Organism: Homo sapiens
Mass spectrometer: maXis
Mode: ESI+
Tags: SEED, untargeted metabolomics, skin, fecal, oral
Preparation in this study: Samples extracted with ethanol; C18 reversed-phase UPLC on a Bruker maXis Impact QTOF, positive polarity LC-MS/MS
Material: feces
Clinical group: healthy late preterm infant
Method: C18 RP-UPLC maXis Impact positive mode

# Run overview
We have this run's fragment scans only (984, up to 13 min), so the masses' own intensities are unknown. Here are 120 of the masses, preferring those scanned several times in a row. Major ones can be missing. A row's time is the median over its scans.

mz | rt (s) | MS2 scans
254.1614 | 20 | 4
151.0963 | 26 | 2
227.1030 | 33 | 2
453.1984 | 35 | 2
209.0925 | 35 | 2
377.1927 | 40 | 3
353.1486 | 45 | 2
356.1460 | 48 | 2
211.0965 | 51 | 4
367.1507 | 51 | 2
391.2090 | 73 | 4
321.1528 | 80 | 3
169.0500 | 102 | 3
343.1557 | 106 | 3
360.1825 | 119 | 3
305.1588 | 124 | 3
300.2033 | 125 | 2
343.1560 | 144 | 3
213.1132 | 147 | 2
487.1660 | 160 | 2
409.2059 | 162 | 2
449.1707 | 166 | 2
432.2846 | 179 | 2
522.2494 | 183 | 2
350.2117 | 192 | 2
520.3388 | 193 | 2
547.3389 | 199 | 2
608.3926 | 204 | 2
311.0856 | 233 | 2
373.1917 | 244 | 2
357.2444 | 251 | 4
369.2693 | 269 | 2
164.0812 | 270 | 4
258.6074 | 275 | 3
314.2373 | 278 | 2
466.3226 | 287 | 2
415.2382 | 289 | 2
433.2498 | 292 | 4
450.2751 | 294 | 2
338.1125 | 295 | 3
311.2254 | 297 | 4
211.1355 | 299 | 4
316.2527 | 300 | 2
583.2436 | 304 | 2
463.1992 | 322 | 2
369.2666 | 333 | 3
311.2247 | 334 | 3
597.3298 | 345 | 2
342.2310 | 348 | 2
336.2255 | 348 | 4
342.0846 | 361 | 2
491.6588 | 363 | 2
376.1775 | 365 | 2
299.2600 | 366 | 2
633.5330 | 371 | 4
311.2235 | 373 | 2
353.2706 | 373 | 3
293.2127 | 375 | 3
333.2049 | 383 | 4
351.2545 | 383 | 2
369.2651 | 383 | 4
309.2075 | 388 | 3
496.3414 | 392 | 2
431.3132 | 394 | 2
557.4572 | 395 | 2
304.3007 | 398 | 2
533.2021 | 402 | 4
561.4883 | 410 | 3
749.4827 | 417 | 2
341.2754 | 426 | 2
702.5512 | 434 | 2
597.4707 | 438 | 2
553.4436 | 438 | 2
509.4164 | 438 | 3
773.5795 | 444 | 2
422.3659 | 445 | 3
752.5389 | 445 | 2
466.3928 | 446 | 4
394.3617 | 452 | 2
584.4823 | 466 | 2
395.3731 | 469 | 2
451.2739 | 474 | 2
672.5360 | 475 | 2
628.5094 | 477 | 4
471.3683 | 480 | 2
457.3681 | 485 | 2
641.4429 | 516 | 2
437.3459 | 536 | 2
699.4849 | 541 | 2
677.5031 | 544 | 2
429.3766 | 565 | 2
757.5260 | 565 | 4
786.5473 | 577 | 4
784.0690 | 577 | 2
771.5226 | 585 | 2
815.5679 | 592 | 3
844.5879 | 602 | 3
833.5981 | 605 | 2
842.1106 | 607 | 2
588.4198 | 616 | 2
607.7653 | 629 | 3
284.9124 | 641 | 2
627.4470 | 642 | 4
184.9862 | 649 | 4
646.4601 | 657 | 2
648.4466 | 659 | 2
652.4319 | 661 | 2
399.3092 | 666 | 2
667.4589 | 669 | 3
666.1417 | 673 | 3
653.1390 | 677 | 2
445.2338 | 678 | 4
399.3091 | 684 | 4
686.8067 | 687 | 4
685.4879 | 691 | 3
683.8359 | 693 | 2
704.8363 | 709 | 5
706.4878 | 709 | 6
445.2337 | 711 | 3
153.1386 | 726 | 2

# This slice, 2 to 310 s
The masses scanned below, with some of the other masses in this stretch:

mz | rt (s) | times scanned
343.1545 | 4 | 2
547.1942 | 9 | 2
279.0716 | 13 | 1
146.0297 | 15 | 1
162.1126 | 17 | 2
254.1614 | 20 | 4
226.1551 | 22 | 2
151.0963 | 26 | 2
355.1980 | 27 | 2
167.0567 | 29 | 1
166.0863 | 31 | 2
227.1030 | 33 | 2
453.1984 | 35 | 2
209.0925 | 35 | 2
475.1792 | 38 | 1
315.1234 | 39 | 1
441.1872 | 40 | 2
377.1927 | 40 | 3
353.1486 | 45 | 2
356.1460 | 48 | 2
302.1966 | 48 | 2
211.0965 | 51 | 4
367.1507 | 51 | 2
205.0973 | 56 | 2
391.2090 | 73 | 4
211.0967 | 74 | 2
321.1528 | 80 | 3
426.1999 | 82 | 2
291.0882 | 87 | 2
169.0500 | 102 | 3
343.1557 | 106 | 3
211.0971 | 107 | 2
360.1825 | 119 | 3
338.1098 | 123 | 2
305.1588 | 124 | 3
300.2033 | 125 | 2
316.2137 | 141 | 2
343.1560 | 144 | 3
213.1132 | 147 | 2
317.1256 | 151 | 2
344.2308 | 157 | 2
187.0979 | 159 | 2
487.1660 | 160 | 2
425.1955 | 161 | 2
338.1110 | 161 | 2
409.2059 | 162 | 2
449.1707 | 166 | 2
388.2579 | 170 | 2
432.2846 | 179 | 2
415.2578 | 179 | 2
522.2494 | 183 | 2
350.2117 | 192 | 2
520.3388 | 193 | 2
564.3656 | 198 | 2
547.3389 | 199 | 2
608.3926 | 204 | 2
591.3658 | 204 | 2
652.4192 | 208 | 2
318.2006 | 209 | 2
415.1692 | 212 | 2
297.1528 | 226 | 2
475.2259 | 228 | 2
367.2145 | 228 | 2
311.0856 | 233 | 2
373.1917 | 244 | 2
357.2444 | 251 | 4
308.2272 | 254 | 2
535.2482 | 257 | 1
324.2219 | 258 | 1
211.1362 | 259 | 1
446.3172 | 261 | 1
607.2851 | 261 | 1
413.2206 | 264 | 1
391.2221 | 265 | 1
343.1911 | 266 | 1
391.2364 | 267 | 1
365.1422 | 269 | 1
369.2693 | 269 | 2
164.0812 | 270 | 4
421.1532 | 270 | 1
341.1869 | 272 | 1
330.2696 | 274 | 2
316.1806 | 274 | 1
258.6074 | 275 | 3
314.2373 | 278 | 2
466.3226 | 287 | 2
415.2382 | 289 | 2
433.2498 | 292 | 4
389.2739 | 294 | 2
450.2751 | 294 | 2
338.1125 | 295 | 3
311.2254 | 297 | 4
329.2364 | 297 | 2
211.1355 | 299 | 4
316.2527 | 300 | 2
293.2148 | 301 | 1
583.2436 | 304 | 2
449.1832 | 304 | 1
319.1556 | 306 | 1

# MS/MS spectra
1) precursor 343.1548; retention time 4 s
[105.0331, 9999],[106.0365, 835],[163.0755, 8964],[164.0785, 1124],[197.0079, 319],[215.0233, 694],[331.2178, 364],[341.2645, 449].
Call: [M+H]+ of C20H22O5; best candidate, uncertain: Di(propylene glycol) dibenzoate, CC(COCC(C)OC(=O)c1ccccc1)OC(=O)c1ccccc1. Confidence 0.60. Class: Benzene and substituted derivatives.
Candidates for C20H22O5 [M+H]+, with the chance of each: Di(propylene glycol) dibenzoate, CC(COCC(C)OC(=O)c1ccccc1)OC(=O)c1ccccc1 (0.60) | 2-(2-benzoyloxypropoxy)propyl benzoate, CC(COC(=O)c1ccccc1)OCC(C)OC(=O)c1ccccc1 (0.11) | 3-(3-benzoyloxypropoxy)propyl benzoate, O=C(OCCCOCCCOC(=O)c1ccccc1)c1ccccc1 (0.10) | 2-(1-benzoyloxypropan-2-yloxy)propyl benzoate, CC(COC(=O)c1ccccc1)OC(C)COC(=O)c1ccccc1 (0.09) | something else (0.10)
Assigned peaks: 105.0331: C7H5O+ | 163.0755: C10H11O2+

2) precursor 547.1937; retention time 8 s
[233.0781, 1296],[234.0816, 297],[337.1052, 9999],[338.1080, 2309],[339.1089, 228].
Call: Candidate ion formulas, none certain: C26H31N2O11+, score 0.10. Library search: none.

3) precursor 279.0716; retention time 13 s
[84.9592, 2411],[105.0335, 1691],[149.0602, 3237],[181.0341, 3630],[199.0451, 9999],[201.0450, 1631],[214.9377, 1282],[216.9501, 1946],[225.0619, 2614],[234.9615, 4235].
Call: Reads as metal adduct ion. Confidence 0.55.

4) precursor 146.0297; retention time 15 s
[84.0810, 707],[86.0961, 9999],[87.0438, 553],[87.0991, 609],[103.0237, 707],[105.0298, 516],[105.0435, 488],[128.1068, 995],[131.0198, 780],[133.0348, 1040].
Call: Formula: undetermined. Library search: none.

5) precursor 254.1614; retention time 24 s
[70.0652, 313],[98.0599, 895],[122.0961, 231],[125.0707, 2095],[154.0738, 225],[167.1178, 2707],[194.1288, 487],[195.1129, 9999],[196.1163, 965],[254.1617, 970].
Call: [M+H]+ of C11H19N5O2; a weak lead is Verpacamide A, NC(N)=NCCCC1NC(=O)C2CCCN2C1=O or something close to it. Confidence 0.59. Class: Carboxylic acids and derivatives.
Assigned peaks: 98.0599: C5H8NO+ | 125.0707: C6H9N2O+ | 167.1178: C9H15N2O+ | 194.1288: C10H16N3O+ | 195.1129: C10H15N2O2+ | 254.1617: C11H20N5O2+ (precursor)

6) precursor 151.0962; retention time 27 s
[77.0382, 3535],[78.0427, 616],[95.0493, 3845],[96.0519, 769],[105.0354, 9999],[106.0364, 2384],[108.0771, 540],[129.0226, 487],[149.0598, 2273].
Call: Ion formula C6H15O4+; adduct and structure open. Much of the strong signal is not assigned to this ion.

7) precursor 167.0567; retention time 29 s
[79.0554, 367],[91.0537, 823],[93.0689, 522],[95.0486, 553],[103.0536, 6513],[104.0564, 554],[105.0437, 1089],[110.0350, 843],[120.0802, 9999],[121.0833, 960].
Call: Ion formula C6H7N4O2+; adduct and structure open. Much of the strong signal is not assigned to this ion.

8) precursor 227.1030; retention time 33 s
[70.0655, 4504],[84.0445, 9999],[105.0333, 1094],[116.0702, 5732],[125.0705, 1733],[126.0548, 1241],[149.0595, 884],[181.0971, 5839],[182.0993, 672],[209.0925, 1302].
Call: [M+H]+ of PyroGlu-Pro (C10H14N2O4); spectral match. O=C1CCC(C(=O)N2CCCC2C(=O)O)N1. (Organic acids and derivatives / Carboxylic acids and derivatives).
Assigned peaks: 70.0655: C4H8N+ pyrrolinium (proline/pyrrolidine immonium) | 84.0445: C4H6NO+ (*C1CCC(=O)N1) | 116.0702: C5H10NO2+ | 125.0705: C6H9N2O+ | 181.0971: C9H13N2O2+ | 209.0925: C10H13N2O3+

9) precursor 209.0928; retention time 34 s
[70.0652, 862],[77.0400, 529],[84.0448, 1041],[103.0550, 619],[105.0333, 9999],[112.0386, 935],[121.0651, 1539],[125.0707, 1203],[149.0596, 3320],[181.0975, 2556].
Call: Appears at about the same time as scan 8, and the two masses fit one molecule, C10H14N2O4, as [M+H]+ there and [M+H-H2O]+ here. The ion is then C10H13N2O3+.
Candidates for C10H12N2O3 [M+H]+, with the chance of each: CN(CCOC(=O)c1ccccc1)N=O (in silico) (0.12) | something else (0.88)
Assigned peaks: 70.0652: C4H8N+ | 77.0400: C6H5+ | 84.0448: C4H6NO+ | 103.0550: C8H7+ | 105.0333: C7H5O+ | 112.0386: C5H6NO2+ | 121.0651: C8H9O+ | 125.0707: C6H9N2O+ | 149.0596: C9H9O2+ | 181.0975: C9H13N2O2+

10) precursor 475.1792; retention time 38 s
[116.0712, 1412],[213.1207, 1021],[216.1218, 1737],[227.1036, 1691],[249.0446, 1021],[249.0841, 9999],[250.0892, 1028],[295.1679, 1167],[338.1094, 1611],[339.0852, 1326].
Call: Elutes with scan 8, and the two masses fit one molecule, C10H14N2O4, as [M+H]+ there and [2M+Na]+ here. The ion is then C20H28N4NaO8+.
Assigned peaks: 116.0712: C5H10NO2+ | 338.1094: C16H17N3NaO4+

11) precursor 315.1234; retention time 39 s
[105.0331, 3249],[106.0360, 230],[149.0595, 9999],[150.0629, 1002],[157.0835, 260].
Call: [M+H]+ of C18H18O5; best candidate, uncertain: Diethylene glycol dibenzoate, O=C(OCCOCCOC(=O)c1ccccc1)c1ccccc1. Confidence 0.56.
Candidates for C18H18O5 [M+H]+, with the chance of each: Diethylene glycol dibenzoate, O=C(OCCOCCOC(=O)c1ccccc1)c1ccccc1 (0.56) | something else (0.44)
Assigned peaks: 105.0331: C7H5O+ | 149.0595: C9H9O2+

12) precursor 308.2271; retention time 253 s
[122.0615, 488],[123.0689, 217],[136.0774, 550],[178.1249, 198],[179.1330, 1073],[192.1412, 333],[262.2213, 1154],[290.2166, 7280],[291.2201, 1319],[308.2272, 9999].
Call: Mass differences fit H2O to 290.2166, CH2O2 to 262.2213. Candidate ion formulas, none certain: C15H34NO3S+, score 0.17. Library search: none.

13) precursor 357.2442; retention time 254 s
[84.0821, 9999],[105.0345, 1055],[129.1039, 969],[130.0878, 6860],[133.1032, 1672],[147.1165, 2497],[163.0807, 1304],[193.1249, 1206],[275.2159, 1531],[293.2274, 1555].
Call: Likely formula C18H32N2O5 ([M+H]+, ion C18H33N2O5+). Confidence 0.85. Class: Carboxylic acids and derivatives. A better scan would help confirm this.
Assigned peaks: 84.0821: C5H10N+ | 105.0345: C7H5O+ | 129.1039: C6H13N2O+ | 130.0878: C6H12NO2+ | 133.1032: C10H13+ | 147.1165: C11H15+ | 193.1249: C12H17O2+

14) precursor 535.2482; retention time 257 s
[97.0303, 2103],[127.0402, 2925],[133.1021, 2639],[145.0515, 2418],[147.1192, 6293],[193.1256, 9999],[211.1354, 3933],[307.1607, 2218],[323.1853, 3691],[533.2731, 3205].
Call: By mass alone: 97.0303 C5H5O2+. Formula: undetermined. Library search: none.

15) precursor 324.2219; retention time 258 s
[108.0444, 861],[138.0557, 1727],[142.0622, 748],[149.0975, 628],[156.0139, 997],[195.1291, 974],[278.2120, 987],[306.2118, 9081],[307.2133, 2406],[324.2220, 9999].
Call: Mass differences fit H2O to 306.2118. Candidate ion formulas, none certain: C15H34NO4S+, score 0.15. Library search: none.

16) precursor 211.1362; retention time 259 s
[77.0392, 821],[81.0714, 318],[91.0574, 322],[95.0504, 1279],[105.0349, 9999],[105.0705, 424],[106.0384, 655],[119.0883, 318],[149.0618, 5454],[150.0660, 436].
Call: Likely formula C12H18O3 ([M+H]+, ion C12H19O3+). Confidence 0.85.
Assigned peaks: 77.0392: C6H5+ | 95.0504: C6H7O+ | 105.0349: C7H5O+ | 105.0705: C8H9+ | 149.0618: C9H9O2+

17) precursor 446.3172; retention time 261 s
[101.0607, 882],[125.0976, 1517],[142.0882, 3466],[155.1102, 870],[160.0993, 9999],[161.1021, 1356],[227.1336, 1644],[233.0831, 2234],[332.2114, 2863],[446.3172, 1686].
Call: By mass alone: 142.0882 C7H12NO2+. Formula: undetermined. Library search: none.

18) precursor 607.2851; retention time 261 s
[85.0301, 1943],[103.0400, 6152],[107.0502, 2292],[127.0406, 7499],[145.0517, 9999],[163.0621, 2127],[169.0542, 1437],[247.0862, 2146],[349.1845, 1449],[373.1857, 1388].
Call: Likely formula C31H42O12 ([M+H]+, ion C31H43O12+). Confidence 0.90.
Candidates for C31H42O12 [M+H]+, with the chance of each: CC(O)(CC(=O)O)CC(=O)OCC1OC(OC(CCCCc2ccc(O)cc2)CCc2ccc(O)cc2)C(O)C(O)C1O (in silico) (0.13) | something else (0.87)
Assigned peaks: 85.0301: C4H5O2+ | 103.0400: C4H7O3+ | 107.0502: C7H7O+ | 127.0406: C6H7O3+ | 145.0517: C6H9O4+ | 163.0621: C6H11O5+ | 373.1857: C18H29O8+

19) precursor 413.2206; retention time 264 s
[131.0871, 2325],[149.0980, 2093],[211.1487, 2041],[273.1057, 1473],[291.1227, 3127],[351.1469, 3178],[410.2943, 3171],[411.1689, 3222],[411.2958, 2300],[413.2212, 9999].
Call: Best ion formula, uncertain: C21H33O8+. A better scan would help confirm this.

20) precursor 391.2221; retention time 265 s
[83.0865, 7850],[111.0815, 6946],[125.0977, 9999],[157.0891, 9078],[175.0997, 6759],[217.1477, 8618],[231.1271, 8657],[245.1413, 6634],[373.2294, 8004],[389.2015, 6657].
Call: By mass alone: 83.0865 C6H11+. Formula: undetermined. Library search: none.

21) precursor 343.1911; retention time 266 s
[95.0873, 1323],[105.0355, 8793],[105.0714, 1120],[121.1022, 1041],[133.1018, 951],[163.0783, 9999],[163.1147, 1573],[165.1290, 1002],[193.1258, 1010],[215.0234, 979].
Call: By mass alone: 121.1022 C9H13+, 95.0873 C7H11+. Formula: undetermined. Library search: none.

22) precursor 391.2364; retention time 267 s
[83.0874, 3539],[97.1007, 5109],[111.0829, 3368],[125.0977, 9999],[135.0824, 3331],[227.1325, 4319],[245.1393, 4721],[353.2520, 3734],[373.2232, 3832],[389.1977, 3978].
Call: Best ion formula, uncertain: C19H35O8+. A better scan would help confirm this.

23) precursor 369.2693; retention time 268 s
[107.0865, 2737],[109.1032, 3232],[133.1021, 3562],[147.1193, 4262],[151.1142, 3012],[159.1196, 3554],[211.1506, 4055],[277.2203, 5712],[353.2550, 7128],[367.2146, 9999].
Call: Best ion formula, uncertain: C21H37O5+. A better scan would help confirm this. Much of the strong signal is not assigned to this ion.

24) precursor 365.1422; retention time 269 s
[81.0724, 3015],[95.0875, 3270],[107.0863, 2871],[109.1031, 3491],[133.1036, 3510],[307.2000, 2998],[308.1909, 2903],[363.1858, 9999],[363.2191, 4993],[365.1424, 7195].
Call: By mass alone: 109.1031 C8H13+, 107.0863 C8H11+, 95.0875 C7H11+. Formula: undetermined. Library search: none.

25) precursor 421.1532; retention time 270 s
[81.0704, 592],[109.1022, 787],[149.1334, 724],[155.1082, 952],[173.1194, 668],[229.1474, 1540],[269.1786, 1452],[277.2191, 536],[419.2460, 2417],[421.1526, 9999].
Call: Best ion formula, uncertain: C19H26NaO9+. A better scan would help confirm this.

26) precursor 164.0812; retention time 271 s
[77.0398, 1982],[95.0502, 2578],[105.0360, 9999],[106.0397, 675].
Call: Best ion formula, uncertain: C10H11O2+. What was isolated is the M+1 isotope of that ion.

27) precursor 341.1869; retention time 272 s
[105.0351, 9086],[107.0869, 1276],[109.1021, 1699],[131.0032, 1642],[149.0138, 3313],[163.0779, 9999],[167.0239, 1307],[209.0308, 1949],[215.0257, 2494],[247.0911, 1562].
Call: By mass alone: 109.1021 C8H13+, 107.0869 C8H11+. Formula: undetermined. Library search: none.

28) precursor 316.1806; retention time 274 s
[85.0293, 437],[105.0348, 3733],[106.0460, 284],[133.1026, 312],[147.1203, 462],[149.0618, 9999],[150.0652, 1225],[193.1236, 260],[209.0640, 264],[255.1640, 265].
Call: Best ion formula, uncertain: C15H26NO6+. A better scan would help confirm this. Confidence 0.88.
Assigned peaks: 85.0293: C4H5O2+ | 105.0348: C7H5O+ | 149.0618: C9H9O2+

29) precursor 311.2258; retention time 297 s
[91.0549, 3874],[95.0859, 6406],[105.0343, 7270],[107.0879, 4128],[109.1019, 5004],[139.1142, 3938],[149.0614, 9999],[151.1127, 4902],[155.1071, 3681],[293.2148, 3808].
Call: Likely formula C18H30O4 ([M+H]+, ion C18H31O4+). Confidence 0.75.
Candidates for C18H30O4 [M+H]+, with the chance of each: Sterebin A, CC(=O)C=CC1C(C)(O)C(O)C(O)C2C(C)(C)CCCC21C (0.26) | something else (0.74)
Assigned peaks: 91.0549: C7H7+ | 95.0859: C7H11+ | 105.0343: C7H5O+ | 109.1019: C8H13+ | 149.0614: C9H9O2+ | 151.1127: C10H15O+ | 155.1071: C9H15O2+ | 293.2148: C18H29O3+

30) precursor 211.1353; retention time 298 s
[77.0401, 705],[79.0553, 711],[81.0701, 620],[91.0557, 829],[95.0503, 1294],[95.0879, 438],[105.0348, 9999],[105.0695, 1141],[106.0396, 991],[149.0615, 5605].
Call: Likely formula C12H18O3 ([M+H]+, ion C12H19O3+). Confidence 0.85.
Assigned peaks: 77.0401: C6H5+ | 79.0553: C6H7+ | 81.0701: C6H9+ | 91.0557: C7H7+ | 95.0503: C6H7O+ | 105.0348: C7H5O+ | 105.0695: C8H9+ | 149.0615: C9H9O2+

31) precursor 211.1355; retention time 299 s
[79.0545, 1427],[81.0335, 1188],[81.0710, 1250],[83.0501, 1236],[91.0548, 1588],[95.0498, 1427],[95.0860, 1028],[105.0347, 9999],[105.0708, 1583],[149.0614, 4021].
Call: Likely formula C12H18O3 ([M+H]+, ion C12H19O3+). A better scan would help confirm this. Confidence 0.79.
Assigned peaks: 79.0545: C6H7+ | 81.0335: C5H5O+ | 81.0710: C6H9+ | 83.0501: C5H7O+ | 91.0548: C7H7+ | 95.0498: C6H7O+ | 95.0860: C7H11+ | 105.0347: C7H5O+ | 105.0708: C8H9+ | 149.0614: C9H9O2+

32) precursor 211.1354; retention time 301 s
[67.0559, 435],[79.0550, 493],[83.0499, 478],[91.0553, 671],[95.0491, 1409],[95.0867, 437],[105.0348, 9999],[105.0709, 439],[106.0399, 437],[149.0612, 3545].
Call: Likely formula C12H18O3 ([M+H]+, ion C12H19O3+). Confidence 0.84.
Assigned peaks: 67.0559: C5H7+ | 79.0550: C6H7+ | 83.0499: C5H7O+ | 91.0553: C7H7+ | 95.0491: C6H7O+ | 95.0867: C7H11+ | 105.0348: C7H5O+ | 105.0709: C8H9+ | 149.0612: C9H9O2+

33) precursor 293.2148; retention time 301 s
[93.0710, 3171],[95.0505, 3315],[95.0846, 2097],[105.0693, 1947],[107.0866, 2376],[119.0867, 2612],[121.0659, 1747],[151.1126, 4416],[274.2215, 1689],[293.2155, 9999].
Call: Appears at about the same time as scan 29, and together they fit one molecule, C18H30O4, as [M+H]+ there and [M+H-H2O]+ here. Without that clue: Candidate ion formulas, none certain: C18H29O3+, score 0.70. If C18H29O3+: assigned ions: 151.1126 C10H15O+, 121.0659 C8H9O+, 119.0867 C9H11+, 107.0866 C8H11+, 105.0693 C8H9+, 95.0846 C7H11+, 95.0505 C6H7O+, 93.0710 C7H9+. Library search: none.

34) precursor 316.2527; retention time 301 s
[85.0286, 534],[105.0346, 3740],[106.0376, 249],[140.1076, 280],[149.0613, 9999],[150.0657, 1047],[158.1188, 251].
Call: Ion formula C17H34NO4+; adduct and structure open. A better scan would help confirm this. Confidence 0.96.
Assigned peaks: 85.0286: C4H5O2+ | 105.0346: C7H5O+ | 149.0613: C9H9O2+

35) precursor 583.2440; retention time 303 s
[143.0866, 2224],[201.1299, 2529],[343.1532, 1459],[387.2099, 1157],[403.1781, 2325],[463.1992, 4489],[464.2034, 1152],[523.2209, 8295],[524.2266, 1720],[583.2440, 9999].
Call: Best ion formula, uncertain: C26H40NaO13+. Confidence 0.58.
Assigned peaks: 143.0866: C11H11+ | 201.1299: C14H17O+ | 343.1532: C18H24NaO5+ | 583.2440: C26H40NaO13+ (precursor)

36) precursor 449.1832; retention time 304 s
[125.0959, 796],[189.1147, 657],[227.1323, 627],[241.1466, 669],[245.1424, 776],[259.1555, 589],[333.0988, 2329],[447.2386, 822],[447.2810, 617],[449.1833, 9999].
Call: Best ion formula, uncertain: C21H30NaO9+. A better scan would help confirm this. Confidence 0.87.
Assigned peaks: 125.0959: C8H13O+ | 189.1147: C9H17O4+ | 241.1466: C13H21O4+ | 259.1555: C13H23O5+ | 333.0988: C15H18NaO7+ | 449.1833: C21H30NaO9+ (precursor)

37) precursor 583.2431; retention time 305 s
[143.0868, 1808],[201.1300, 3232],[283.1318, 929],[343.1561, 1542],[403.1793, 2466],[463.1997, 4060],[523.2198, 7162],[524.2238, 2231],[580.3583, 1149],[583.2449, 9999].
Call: Best ion formula, uncertain: C28H39O13+. A better scan would help confirm this. Confidence 0.78.
Assigned peaks: 143.0868: C11H11+ | 201.1300: C14H17O+ | 283.1318: C18H19O3+ | 343.1561: C20H23O5+ | 463.1997: C24H31O9+ | 523.2198: C26H35O11+ | 583.2449: C28H39O13+ (precursor)

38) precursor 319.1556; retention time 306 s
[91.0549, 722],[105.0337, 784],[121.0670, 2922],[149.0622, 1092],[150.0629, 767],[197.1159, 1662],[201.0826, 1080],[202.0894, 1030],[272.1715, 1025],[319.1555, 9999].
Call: Ion formula C16H24NaO5+; adduct and structure open. A better scan would help confirm this.

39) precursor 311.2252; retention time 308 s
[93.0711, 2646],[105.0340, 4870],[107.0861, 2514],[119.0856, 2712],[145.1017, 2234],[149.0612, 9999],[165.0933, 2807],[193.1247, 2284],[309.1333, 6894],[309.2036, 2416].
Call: Ion formula C18H31O4+; adduct and structure open. A better scan would help confirm this. Confidence 0.94.
Assigned peaks: 93.0711: C7H9+ | 105.0340: C7H5O+ | 107.0861: C8H11+ | 119.0856: C9H11+ | 145.1017: C11H13+ | 149.0612: C9H9O2+ | 193.1247: C12H17O2+

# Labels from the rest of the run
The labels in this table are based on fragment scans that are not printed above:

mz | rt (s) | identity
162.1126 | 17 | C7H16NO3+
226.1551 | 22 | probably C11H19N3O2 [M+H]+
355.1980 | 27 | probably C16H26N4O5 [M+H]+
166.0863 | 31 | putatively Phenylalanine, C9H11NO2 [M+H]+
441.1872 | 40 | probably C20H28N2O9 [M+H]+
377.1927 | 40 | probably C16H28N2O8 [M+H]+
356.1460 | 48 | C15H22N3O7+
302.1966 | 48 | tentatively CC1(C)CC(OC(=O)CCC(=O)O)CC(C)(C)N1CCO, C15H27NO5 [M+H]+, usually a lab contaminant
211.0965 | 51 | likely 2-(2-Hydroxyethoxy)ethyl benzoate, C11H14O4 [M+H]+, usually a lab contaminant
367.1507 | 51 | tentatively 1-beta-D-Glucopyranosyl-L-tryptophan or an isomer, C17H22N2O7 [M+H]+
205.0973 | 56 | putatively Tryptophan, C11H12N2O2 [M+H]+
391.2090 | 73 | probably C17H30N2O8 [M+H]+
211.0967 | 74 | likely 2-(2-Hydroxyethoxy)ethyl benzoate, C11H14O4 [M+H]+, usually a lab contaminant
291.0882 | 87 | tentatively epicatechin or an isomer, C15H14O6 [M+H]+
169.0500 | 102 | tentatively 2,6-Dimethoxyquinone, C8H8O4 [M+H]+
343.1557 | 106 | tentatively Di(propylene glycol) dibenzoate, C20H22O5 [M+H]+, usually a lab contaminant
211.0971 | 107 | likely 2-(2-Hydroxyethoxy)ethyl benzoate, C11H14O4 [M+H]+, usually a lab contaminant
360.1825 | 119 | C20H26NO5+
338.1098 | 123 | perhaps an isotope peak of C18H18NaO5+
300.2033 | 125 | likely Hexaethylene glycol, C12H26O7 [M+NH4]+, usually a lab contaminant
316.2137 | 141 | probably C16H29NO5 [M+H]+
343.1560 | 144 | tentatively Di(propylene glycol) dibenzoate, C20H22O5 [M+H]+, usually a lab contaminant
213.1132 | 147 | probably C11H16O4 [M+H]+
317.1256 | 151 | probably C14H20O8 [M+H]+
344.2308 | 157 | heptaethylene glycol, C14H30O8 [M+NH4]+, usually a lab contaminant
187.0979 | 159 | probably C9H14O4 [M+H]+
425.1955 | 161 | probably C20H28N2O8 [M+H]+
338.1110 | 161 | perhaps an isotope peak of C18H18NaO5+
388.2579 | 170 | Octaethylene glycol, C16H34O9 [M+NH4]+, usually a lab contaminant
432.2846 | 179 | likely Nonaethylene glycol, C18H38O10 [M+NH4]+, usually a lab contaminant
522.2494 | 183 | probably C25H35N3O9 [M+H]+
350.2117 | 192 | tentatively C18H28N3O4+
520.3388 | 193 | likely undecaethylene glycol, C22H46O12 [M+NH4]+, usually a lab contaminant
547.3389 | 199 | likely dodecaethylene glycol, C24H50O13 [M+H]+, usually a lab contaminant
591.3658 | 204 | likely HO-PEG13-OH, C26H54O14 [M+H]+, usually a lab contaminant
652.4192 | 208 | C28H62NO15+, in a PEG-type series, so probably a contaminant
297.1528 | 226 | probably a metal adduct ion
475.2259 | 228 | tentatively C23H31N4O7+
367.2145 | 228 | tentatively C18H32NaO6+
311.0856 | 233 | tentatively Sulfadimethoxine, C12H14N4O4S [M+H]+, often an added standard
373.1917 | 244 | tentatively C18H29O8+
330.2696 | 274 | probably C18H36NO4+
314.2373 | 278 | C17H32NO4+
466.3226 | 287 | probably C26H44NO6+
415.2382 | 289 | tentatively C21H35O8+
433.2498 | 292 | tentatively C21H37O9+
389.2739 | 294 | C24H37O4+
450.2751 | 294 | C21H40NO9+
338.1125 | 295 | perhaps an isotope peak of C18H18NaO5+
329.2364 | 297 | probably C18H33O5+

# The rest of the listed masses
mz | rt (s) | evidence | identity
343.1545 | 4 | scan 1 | tentatively Di(propylene glycol) dibenzoate, C20H22O5 [M+H]+, usually a lab contaminant
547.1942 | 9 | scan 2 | unassigned
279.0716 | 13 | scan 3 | probably a metal adduct ion
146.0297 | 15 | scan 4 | unassigned
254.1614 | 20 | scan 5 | tentatively Verpacamide A or an isomer, C11H19N5O2 [M+H]+
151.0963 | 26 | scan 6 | probably C6H15O4+ (the spectrum may be mixed)
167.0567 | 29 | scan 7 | probably C6H7N4O2+ (the spectrum may be mixed)
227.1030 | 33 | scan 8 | putatively PyroGlu-Pro, C10H14N2O4 [M+H]+
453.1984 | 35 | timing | probably [2M+H]+ of the molecule that gives 227.1030 (putatively PyroGlu-Pro)
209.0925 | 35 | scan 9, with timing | probably [M+H-H2O]+ of the molecule that gives 227.1030 (putatively PyroGlu-Pro)
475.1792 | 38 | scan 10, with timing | probably [2M+Na]+ of the molecule that gives 227.1030 (putatively PyroGlu-Pro)
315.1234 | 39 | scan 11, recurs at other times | tentatively Diethylene glycol dibenzoate, C18H18O5 [M+H]+, usually a lab contaminant (perhaps background, or a peak's tail)
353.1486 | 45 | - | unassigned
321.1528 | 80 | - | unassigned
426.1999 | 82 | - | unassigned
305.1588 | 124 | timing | probably [M+Na]+ of the molecule that gives 300.2033 (likely Hexaethylene glycol), usually a lab contaminant
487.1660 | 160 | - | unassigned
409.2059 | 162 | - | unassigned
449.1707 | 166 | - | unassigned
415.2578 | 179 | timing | probably [M+H]+ of the molecule that gives 432.2846 (likely Nonaethylene glycol), usually a lab contaminant
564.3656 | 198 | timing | probably [M+NH4]+ of the molecule that gives 547.3389 (likely dodecaethylene glycol), usually a lab contaminant
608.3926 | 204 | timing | probably [M+NH4]+ of the molecule that gives 591.3658 (likely HO-PEG13-OH), usually a lab contaminant
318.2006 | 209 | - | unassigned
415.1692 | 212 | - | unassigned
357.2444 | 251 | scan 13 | probably C18H32N2O5 [M+H]+
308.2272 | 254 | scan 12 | unassigned
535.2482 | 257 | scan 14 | unassigned
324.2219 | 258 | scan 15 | unassigned
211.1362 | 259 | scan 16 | probably C12H18O3 [M+H]+
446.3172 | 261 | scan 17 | unassigned
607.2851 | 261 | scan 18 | probably C31H42O12 [M+H]+
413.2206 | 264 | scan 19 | tentatively C21H33O8+
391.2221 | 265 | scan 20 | unassigned
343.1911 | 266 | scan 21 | unassigned
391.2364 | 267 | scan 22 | tentatively C19H35O8+
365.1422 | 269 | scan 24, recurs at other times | unassigned (perhaps background, or a peak's tail)
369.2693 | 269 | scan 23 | tentatively C21H37O5+ (the spectrum may be mixed)
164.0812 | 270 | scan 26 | perhaps an isotope peak of C10H11O2+
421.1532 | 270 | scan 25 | tentatively C19H26NaO9+
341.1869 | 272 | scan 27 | unassigned
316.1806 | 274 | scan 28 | tentatively C15H26NO6+
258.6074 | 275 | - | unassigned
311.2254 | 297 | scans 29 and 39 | probably C18H30O4 [M+H]+
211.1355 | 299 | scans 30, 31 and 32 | probably C12H18O3 [M+H]+
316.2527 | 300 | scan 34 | probably C17H34NO4+
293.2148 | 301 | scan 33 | unassigned
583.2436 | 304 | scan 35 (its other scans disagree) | tentatively C26H40NaO13+
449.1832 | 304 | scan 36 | tentatively C21H30NaO9+
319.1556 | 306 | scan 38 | probably C16H24NaO5+

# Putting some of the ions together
- At 33 s, 4 masses probably come from one molecule, putatively PyroGlu-Pro (C10H14N2O4): 227.1030 [M+H]+, 209.0925 [M+H-H2O]+, 453.1984 [2M+H]+ and 475.1792 [2M+Na]+.
- At 125 s, 2 masses probably come from one molecule, likely Hexaethylene glycol (C12H26O7), usually a lab contaminant: 300.2033 [M+NH4]+ and 305.1588 [M+Na]+.
- At 179 s, 2 masses probably come from one molecule, likely Nonaethylene glycol (C18H38O10), usually a lab contaminant: 432.2846 [M+NH4]+ and 415.2578 [M+H]+.
- At 199 s, 2 masses probably come from one molecule, likely dodecaethylene glycol (C24H50O13), usually a lab contaminant: 547.3389 [M+H]+ and 564.3656 [M+NH4]+.
- At 204 s, 2 masses probably come from one molecule, likely HO-PEG13-OH (C26H54O14), usually a lab contaminant: 591.3658 [M+H]+ and 608.3926 [M+NH4]+.